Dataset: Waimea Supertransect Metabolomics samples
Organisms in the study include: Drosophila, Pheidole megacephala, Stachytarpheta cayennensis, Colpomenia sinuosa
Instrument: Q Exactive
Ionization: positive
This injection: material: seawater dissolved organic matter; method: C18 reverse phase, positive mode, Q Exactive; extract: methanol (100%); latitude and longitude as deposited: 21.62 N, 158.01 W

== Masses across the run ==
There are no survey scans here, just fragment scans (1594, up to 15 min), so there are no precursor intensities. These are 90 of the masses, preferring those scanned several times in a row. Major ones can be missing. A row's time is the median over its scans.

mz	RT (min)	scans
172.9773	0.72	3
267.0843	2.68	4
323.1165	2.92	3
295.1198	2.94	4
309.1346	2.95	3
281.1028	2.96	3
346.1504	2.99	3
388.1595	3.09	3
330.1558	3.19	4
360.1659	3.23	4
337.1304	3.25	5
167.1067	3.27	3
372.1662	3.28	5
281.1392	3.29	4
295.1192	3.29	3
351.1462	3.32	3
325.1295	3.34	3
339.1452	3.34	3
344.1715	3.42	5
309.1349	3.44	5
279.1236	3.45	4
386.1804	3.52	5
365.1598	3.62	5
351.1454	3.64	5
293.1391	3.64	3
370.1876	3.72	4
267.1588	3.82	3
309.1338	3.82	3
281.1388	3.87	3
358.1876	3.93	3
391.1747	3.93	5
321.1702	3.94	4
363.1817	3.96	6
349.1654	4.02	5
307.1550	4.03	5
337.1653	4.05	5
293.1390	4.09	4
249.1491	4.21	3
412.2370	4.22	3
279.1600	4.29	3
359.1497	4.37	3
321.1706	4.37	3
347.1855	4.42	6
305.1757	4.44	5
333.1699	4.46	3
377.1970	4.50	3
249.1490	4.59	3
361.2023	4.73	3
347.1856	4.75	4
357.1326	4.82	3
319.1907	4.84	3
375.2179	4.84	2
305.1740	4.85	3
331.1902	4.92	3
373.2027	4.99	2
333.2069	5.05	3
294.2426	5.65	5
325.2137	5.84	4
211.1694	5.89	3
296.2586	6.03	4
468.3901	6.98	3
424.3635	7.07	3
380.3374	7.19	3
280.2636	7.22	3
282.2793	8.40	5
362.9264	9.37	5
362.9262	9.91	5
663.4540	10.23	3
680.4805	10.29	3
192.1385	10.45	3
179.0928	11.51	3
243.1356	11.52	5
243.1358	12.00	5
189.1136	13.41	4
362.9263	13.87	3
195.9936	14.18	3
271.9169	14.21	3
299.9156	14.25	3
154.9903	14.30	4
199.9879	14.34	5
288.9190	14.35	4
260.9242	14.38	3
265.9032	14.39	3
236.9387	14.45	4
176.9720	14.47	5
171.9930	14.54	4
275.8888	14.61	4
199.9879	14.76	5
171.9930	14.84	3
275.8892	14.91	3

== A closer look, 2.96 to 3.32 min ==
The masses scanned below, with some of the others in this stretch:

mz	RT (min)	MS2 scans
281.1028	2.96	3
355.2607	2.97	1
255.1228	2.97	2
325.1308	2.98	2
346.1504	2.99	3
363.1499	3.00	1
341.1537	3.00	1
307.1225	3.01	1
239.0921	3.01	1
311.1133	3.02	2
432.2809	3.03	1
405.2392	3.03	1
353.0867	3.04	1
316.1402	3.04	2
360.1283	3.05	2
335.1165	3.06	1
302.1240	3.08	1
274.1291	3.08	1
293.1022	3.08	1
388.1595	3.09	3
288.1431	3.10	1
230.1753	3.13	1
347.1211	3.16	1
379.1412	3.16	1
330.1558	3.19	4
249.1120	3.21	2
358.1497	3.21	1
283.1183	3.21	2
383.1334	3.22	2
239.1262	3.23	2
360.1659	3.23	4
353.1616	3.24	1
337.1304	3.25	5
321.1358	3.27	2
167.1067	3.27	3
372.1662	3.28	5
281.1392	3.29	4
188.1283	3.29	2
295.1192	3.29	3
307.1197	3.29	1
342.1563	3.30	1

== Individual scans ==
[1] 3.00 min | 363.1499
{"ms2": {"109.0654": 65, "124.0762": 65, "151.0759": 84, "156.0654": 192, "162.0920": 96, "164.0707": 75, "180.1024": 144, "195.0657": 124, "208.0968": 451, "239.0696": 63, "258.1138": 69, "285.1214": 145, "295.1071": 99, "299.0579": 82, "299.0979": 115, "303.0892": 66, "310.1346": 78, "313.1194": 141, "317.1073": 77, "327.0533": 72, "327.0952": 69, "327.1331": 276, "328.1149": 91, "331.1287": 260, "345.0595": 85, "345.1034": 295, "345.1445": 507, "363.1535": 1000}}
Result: Neutral losses: H2O + NH3 to 328.1149. Small ions: 124.0762 C7H10NO+, 109.0654 C7H9O+.

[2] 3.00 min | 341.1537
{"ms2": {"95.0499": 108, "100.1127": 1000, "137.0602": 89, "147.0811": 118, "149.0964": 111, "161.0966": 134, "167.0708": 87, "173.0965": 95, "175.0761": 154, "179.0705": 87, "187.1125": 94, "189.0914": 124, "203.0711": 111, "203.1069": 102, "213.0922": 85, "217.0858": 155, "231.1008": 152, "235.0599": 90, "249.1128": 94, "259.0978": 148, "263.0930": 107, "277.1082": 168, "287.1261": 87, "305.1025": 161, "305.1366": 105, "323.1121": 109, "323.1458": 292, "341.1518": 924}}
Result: Small ions: 100.1127 C6H14N+, 95.0499 C6H7O+.

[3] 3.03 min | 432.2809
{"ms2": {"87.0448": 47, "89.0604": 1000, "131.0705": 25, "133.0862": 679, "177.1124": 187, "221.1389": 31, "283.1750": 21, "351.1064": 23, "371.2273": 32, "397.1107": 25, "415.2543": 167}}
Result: Likely Nonaethylene glycol, OCCOCCOCCOCCOCCOCCOCCOCCOCCO (C18H38O10, [M+NH4]+).
Fragment ions:
415.2543 C18H39O10+
177.1124 C8H17O4+
133.0862 C6H13O3+
89.0604 C4H9O2+
87.0448 C4H7O2+
Possible structures for C18H38O10 [M+NH4]+ (probability):
Nonaethylene glycol, OCCOCCOCCOCCOCCOCCOCCOCCOCCO 0.88
not listed 0.12

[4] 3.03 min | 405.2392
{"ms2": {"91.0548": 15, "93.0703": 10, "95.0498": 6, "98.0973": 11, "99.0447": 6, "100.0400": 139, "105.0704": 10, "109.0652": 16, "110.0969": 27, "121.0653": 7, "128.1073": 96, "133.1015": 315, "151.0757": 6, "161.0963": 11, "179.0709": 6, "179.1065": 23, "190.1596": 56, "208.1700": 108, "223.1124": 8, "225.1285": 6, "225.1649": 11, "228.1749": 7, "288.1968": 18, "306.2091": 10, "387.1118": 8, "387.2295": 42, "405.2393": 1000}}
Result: Ion formula probably C22H33N2O5+.
Fragment ions:
405.2393 C22H33N2O5+ (precursor)
387.2295 C22H31N2O4+
288.1968 C18H26NO2+
208.1700 C13H22NO+
190.1596 C13H20N+
179.1065 C11H15O2+
133.1015 C10H13+
128.1073 C7H14NO+
110.0969 C7H12N+
109.0652 C7H9O+
100.0400 C4H6NO2+
91.0548 C7H7+

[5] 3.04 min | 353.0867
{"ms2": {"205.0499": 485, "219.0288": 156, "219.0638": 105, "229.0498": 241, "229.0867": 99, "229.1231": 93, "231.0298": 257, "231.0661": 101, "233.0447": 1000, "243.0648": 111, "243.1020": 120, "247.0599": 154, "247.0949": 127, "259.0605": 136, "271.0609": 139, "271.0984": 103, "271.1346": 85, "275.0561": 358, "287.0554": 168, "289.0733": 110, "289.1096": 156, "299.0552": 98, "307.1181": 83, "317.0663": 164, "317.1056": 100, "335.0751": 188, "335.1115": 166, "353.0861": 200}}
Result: The ion is C16H17O9+.
Fragment ions:
353.0861 C16H17O9+ (precursor)
317.0663 C16H13O7+
299.0552 C16H11O6+
287.0554 C15H11O6+
275.0561 C14H11O6+
271.0609 C15H11O5+
259.0605 C14H11O5+
247.0599 C13H11O5+
243.0648 C14H11O4+
233.0447 C12H9O5+
231.0661 C13H11O4+
231.0298 C12H7O5+
229.0867 C14H13O3+
229.0498 C13H9O4+
219.0288 C11H7O5+
205.0499 C11H9O4+

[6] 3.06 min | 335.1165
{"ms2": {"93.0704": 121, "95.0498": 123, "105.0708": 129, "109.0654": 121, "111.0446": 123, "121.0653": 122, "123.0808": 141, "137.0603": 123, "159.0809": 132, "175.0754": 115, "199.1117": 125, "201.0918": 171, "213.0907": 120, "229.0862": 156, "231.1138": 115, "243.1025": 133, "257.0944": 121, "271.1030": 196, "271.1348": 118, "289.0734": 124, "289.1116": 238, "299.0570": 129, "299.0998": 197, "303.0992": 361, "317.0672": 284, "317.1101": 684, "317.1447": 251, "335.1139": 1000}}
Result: Neutral losses: CH2O2 to 289.1116. Small ions: 121.0653 C8H9O+, 111.0446 C6H7O2+, 109.0654 C7H9O+, 105.0708 C8H9+, 95.0498 C6H7O+, 93.0704 C7H9+.

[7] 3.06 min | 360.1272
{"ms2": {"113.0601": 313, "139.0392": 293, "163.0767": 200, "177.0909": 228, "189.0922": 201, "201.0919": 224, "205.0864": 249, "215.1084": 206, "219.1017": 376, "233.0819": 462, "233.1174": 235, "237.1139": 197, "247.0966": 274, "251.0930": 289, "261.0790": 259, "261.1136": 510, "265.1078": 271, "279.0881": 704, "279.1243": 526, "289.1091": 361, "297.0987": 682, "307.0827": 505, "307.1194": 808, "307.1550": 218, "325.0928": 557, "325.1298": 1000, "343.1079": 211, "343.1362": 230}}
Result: Reads as metal adduct ion.

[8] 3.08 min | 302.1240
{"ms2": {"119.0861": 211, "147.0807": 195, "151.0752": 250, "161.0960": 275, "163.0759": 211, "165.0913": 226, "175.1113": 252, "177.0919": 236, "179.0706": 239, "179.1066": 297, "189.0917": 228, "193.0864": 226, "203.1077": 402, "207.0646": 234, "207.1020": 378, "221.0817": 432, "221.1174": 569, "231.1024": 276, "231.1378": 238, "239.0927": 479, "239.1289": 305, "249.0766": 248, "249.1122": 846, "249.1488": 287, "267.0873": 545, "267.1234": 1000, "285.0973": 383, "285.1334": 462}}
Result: Ion formula probably C13H20NO7+.
Fragment ions:
285.0973 C13H17O7+
267.0873 C13H15O6+
249.0766 C13H13O5+
239.0927 C12H15O5+
221.0817 C12H13O4+
207.1020 C12H15O3+
193.0864 C11H13O3+
189.0917 C12H13O2+
179.1066 C11H15O2+
179.0706 C10H11O3+
177.0919 C11H13O2+
165.0913 C10H13O2+
163.0759 C10H11O2+
161.0960 C11H13O+
151.0752 C9H11O2+
147.0807 C10H11O+
119.0861 C9H11+

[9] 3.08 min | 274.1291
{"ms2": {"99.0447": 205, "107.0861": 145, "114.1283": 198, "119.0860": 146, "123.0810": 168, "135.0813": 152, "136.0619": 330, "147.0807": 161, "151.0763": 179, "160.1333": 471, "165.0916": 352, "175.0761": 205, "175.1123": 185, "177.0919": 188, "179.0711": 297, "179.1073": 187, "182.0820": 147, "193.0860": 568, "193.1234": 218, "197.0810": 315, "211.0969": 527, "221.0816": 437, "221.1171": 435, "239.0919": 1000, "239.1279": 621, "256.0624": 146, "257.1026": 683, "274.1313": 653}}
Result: Neutral losses: NH3 to 257.1026, H2O + NH3 to 239.0919. Small ions: 135.0813 C9H11O+, 123.0810 C8H11O+, 114.1283 C7H16N+, 107.0861 C8H11+, 99.0447 C5H7O2+.

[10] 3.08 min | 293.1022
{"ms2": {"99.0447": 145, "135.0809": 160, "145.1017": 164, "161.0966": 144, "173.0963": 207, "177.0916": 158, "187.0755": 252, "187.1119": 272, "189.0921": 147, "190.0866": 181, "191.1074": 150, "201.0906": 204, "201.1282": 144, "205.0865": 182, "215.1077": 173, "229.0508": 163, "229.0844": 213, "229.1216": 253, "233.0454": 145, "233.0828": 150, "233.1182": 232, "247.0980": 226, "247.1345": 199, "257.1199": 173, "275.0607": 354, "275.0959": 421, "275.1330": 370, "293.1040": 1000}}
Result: The ion is C15H17O6+. This scan alone may not settle the call.
Fragment ions:
293.1040 C15H17O6+ (precursor)
247.0980 C14H15O4+
233.0828 C13H13O4+
233.0454 C12H9O5+
229.0508 C13H9O4+
215.1077 C14H15O2+
205.0865 C12H13O3+
201.0906 C13H13O2+
191.1074 C12H15O2+
189.0921 C12H13O2+
187.1119 C13H15O+
187.0755 C12H11O2+
177.0916 C11H13O2+
173.0963 C12H13O+
161.0966 C11H13O+
145.1017 C11H13+
135.0809 C9H11O+
99.0447 C5H7O2+

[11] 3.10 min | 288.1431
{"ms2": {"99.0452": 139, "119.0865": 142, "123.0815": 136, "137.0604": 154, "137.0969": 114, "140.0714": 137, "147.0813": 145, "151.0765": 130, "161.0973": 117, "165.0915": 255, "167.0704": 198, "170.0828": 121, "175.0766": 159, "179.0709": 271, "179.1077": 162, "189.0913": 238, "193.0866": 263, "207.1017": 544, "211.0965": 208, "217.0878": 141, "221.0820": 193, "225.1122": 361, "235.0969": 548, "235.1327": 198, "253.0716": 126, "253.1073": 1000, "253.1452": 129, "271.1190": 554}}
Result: Neutral losses: H2O + NH3 to 253.1073. Ranked ion formulas (unconfirmed): C13H22NO6+ 0.71. Top candidate: [M+NH4]+ of C13H18O6. Under C13H22NO6+: fragment formulas: 271.1190 C13H19O6+, 253.1073 C13H17O5+, 235.0969 C13H15O4+, 225.1122 C12H17O4+, 221.0820 C12H13O4+, 217.0878 C13H13O3+, 211.0965 C11H15O4+, 207.1017 C12H15O3+, 193.0866 C11H13O3+, 189.0913 C12H13O2+, 179.1077 C11H15O2+, 179.0709 C10H11O3+, 175.0766 C11H11O2+, 167.0704 C9H11O3+, 165.0915 C10H13O2+, 161.0973 C11H13O+, 151.0765 C9H11O2+, 147.0813 C10H11O+, 137.0969 C9H13O+, 137.0604 C8H9O2+, 123.0815 C8H11O+, 119.0865 C9H11+, 99.0452 C5H7O2+.

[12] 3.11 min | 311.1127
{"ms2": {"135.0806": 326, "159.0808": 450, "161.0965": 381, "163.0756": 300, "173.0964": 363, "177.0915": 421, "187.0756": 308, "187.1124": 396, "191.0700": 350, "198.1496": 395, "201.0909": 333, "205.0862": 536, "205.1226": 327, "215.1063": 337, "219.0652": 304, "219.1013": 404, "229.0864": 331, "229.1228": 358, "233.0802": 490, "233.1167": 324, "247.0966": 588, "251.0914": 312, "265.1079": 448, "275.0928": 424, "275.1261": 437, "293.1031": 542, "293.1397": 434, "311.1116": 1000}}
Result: The ion is C15H19O7+. Another ion of the same compound would help confirm this.
Fragment ions:
311.1116 C15H19O7+ (precursor)
293.1031 C15H17O6+
275.0928 C15H15O5+
265.1079 C14H17O5+
251.0914 C13H15O5+
247.0966 C14H15O4+
229.0864 C14H13O3+
219.1013 C13H15O3+
219.0652 C12H11O4+
215.1063 C14H15O2+
205.1226 C13H17O2+
205.0862 C12H13O3+
201.0909 C13H13O2+
191.0700 C11H11O3+
187.1124 C13H15O+
187.0756 C12H11O2+
177.0915 C11H13O2+
173.0964 C12H13O+
163.0756 C10H11O2+
161.0965 C11H13O+
159.0808 C11H11O+
135.0806 C9H11O+

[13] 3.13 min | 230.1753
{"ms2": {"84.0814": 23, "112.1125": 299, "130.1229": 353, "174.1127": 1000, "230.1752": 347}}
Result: Likely Icaridin, CCC(C)OC(=O)N1CCCCC1CCO (C12H23NO3, [M+H]+). Class: Piperidines.
Fragment ions:
230.1752 C12H24NO3+ (precursor)
174.1127 C8H16NO3+
130.1229 C7H16NO+
112.1125 C7H14N+
Possible structures for C12H23NO3 [M+H]+ (probability):
Icaridin, CCC(C)OC(=O)N1CCCCC1CCO 0.81
not listed 0.19

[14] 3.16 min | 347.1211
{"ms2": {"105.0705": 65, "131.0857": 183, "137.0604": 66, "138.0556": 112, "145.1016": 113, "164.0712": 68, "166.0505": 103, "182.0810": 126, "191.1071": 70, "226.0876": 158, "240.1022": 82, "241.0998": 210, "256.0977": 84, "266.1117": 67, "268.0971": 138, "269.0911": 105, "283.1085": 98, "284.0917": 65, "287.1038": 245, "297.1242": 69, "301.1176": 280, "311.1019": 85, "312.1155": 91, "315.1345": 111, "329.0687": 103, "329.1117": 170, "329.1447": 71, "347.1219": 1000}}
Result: Neutral losses: H2O to 329.1117, 2 H2O to 311.1019, CH2O2 to 301.1176. Small ions: 145.1016 C11H13+, 138.0556 C7H8NO2+, 131.0857 C10H11+, 105.0705 C8H9+.

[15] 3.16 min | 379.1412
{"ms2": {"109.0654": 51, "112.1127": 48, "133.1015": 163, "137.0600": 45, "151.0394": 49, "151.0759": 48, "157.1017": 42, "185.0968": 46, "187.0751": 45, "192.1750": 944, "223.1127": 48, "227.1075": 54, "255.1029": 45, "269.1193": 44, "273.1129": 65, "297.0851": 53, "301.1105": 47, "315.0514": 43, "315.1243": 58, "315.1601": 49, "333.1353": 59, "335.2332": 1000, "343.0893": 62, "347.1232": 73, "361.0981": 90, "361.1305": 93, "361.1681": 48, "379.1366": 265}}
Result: Ion formula probably C19H23O8+. This scan alone may not settle the call. Some main peaks are unassigned, so the spectrum may be mixed.

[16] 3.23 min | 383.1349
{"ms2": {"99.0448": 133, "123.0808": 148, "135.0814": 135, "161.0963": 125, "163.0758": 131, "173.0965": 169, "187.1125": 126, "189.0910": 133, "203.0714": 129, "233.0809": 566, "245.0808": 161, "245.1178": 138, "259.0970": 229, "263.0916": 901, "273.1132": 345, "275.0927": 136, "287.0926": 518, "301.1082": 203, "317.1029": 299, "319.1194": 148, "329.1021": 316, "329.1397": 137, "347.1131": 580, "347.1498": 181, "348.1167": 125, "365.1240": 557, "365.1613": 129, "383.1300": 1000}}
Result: Neutral losses: H2O to 365.1240, CH2O2 + H2O to 319.1194, C6H12O6 to 203.0714. Ranked ion formulas (unconfirmed): C18H23O9+ 0.66. Top candidate: [M+H]+ of C18H22O9. Under C18H23O9+: assigned ions: 365.1240 C18H21O8+, 347.1131 C18H19O7+, 329.1021 C18H17O6+, 319.1194 C17H19O6+, 317.1029 C17H17O6+, 301.1082 C17H17O5+, 287.0926 C16H15O5+, 275.0927 C15H15O5+, 273.1132 C16H17O4+, 263.0916 C14H15O5+, 259.0970 C15H15O4+, 245.1178 C15H17O3+, 245.0808 C14H13O4+, 233.0809 C13H13O4+, 203.0714 C12H11O3+, 189.0910 C12H13O2+, 187.1125 C13H15O+, 173.0965 C12H13O+, 163.0758 C10H11O2+, 161.0963 C11H13O+, 135.0814 C9H11O+, 123.0808 C8H11O+, 99.0448 C5H7O2+.

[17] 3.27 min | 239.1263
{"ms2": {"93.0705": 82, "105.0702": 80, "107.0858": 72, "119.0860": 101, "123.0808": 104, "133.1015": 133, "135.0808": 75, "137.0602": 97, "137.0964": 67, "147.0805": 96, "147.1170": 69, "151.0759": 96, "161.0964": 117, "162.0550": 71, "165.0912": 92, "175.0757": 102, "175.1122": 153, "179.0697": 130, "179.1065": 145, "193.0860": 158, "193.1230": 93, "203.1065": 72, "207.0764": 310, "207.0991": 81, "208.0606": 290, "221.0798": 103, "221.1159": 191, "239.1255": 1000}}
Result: Ion formula probably C11H20NaO4+. This spectrum alone may not be enough to confirm it.
Fragment ions:
239.1255 C11H20NaO4+ (precursor)
221.1159 C11H18NaO3+
207.0991 C10H16NaO3+
179.1065 C11H15O2+
165.0912 C10H13O2+
161.0964 C11H13O+
151.0759 C9H11O2+
147.1170 C11H15+
147.0805 C10H11O+
137.0964 C9H13O+
137.0602 C8H9O2+
135.0808 C9H11O+
133.1015 C10H13+
123.0808 C8H11O+
119.0860 C9H11+
107.0858 C8H11+
105.0702 C8H9+
93.0705 C7H9+

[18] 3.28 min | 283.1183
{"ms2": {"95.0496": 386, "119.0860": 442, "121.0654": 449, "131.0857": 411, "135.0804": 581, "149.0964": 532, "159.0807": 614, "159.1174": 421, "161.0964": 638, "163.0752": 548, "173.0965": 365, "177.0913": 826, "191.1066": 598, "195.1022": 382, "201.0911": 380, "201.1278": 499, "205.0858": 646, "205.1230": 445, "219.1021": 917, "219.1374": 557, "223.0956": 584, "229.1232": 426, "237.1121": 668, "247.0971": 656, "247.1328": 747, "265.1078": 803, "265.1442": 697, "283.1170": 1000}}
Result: Tentatively CC1CCC2C(=O)C(=O)OC3OC4(C)CCC1C32OO4 or a related isomer (C14H18O6, [M+H]+).
Fragment ions:
283.1170 C14H19O6+ (precursor)
265.1078 C14H17O5+
247.0971 C14H15O4+
237.1121 C13H17O4+
219.1021 C13H15O3+
205.1230 C13H17O2+
205.0858 C12H13O3+
201.0911 C13H13O2+
195.1022 C11H15O3+
191.1066 C12H15O2+
177.0913 C11H13O2+
173.0965 C12H13O+
163.0752 C10H11O2+
161.0964 C11H13O+
159.1174 C12H15+
159.0807 C11H11O+
149.0964 C10H13O+
135.0804 C9H11O+
131.0857 C10H11+
121.0654 C8H9O+
119.0860 C9H11+
95.0496 C6H7O+
Possible structures for C14H18O6 [M+H]+ (probability):
CC1CCC2C(=O)C(=O)OC3OC4(C)CCC1C32OO4 0.21
not listed 0.79

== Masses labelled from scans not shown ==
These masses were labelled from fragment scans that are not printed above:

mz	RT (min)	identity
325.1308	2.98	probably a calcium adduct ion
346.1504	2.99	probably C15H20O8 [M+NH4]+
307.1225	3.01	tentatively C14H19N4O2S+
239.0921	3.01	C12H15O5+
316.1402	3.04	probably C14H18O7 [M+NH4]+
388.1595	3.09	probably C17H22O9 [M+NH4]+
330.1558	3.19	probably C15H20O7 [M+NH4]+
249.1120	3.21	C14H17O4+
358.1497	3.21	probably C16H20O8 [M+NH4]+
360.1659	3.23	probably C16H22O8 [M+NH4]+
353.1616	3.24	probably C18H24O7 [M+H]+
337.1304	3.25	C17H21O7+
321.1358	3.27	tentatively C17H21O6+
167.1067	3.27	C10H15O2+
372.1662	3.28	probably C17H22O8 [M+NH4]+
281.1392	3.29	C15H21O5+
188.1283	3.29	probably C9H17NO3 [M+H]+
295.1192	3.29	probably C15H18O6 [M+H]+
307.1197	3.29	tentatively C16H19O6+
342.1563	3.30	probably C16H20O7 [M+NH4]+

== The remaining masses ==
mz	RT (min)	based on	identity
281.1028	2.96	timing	probably [M+H-H2O]+ of the molecule that gives 316.1402 (C14H18O7)
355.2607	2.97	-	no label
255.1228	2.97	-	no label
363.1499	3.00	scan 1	no label
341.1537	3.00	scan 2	no label
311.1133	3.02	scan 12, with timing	probably [M+H-H2O]+ of the molecule that gives 346.1504 (C15H20O8)
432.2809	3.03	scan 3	likely Nonaethylene glycol, C18H38O10 [M+NH4]+, usually a lab contaminant
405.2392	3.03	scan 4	tentatively C22H33N2O5+
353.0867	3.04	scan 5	C16H17O9+
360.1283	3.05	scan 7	probably a metal adduct ion
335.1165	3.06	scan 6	no label
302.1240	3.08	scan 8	tentatively C13H20NO7+
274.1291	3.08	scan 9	no label
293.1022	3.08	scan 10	probably C15H17O6+
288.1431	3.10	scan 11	no label
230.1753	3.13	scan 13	likely Icaridin, C12H23NO3 [M+H]+
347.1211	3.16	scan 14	no label
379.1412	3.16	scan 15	tentatively C19H23O8+ (the spectrum may be mixed)
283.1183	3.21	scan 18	tentatively CC1CCC2C(=O)C(=O)OC3OC4(C)CCC1C32OO4 or an isomer, C14H18O6 [M+H]+
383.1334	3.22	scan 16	no label
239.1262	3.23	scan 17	tentatively C11H20NaO4+

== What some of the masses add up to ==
- At 2.99 min, 2 masses probably come from one molecule, C15H20O8: 346.1504 [M+NH4]+ and 311.1133 [M+H-H2O]+.
- At 3.04 min, 2 masses probably come from one molecule, C14H18O7: 316.1402 [M+NH4]+ and 281.1028 [M+H-H2O]+.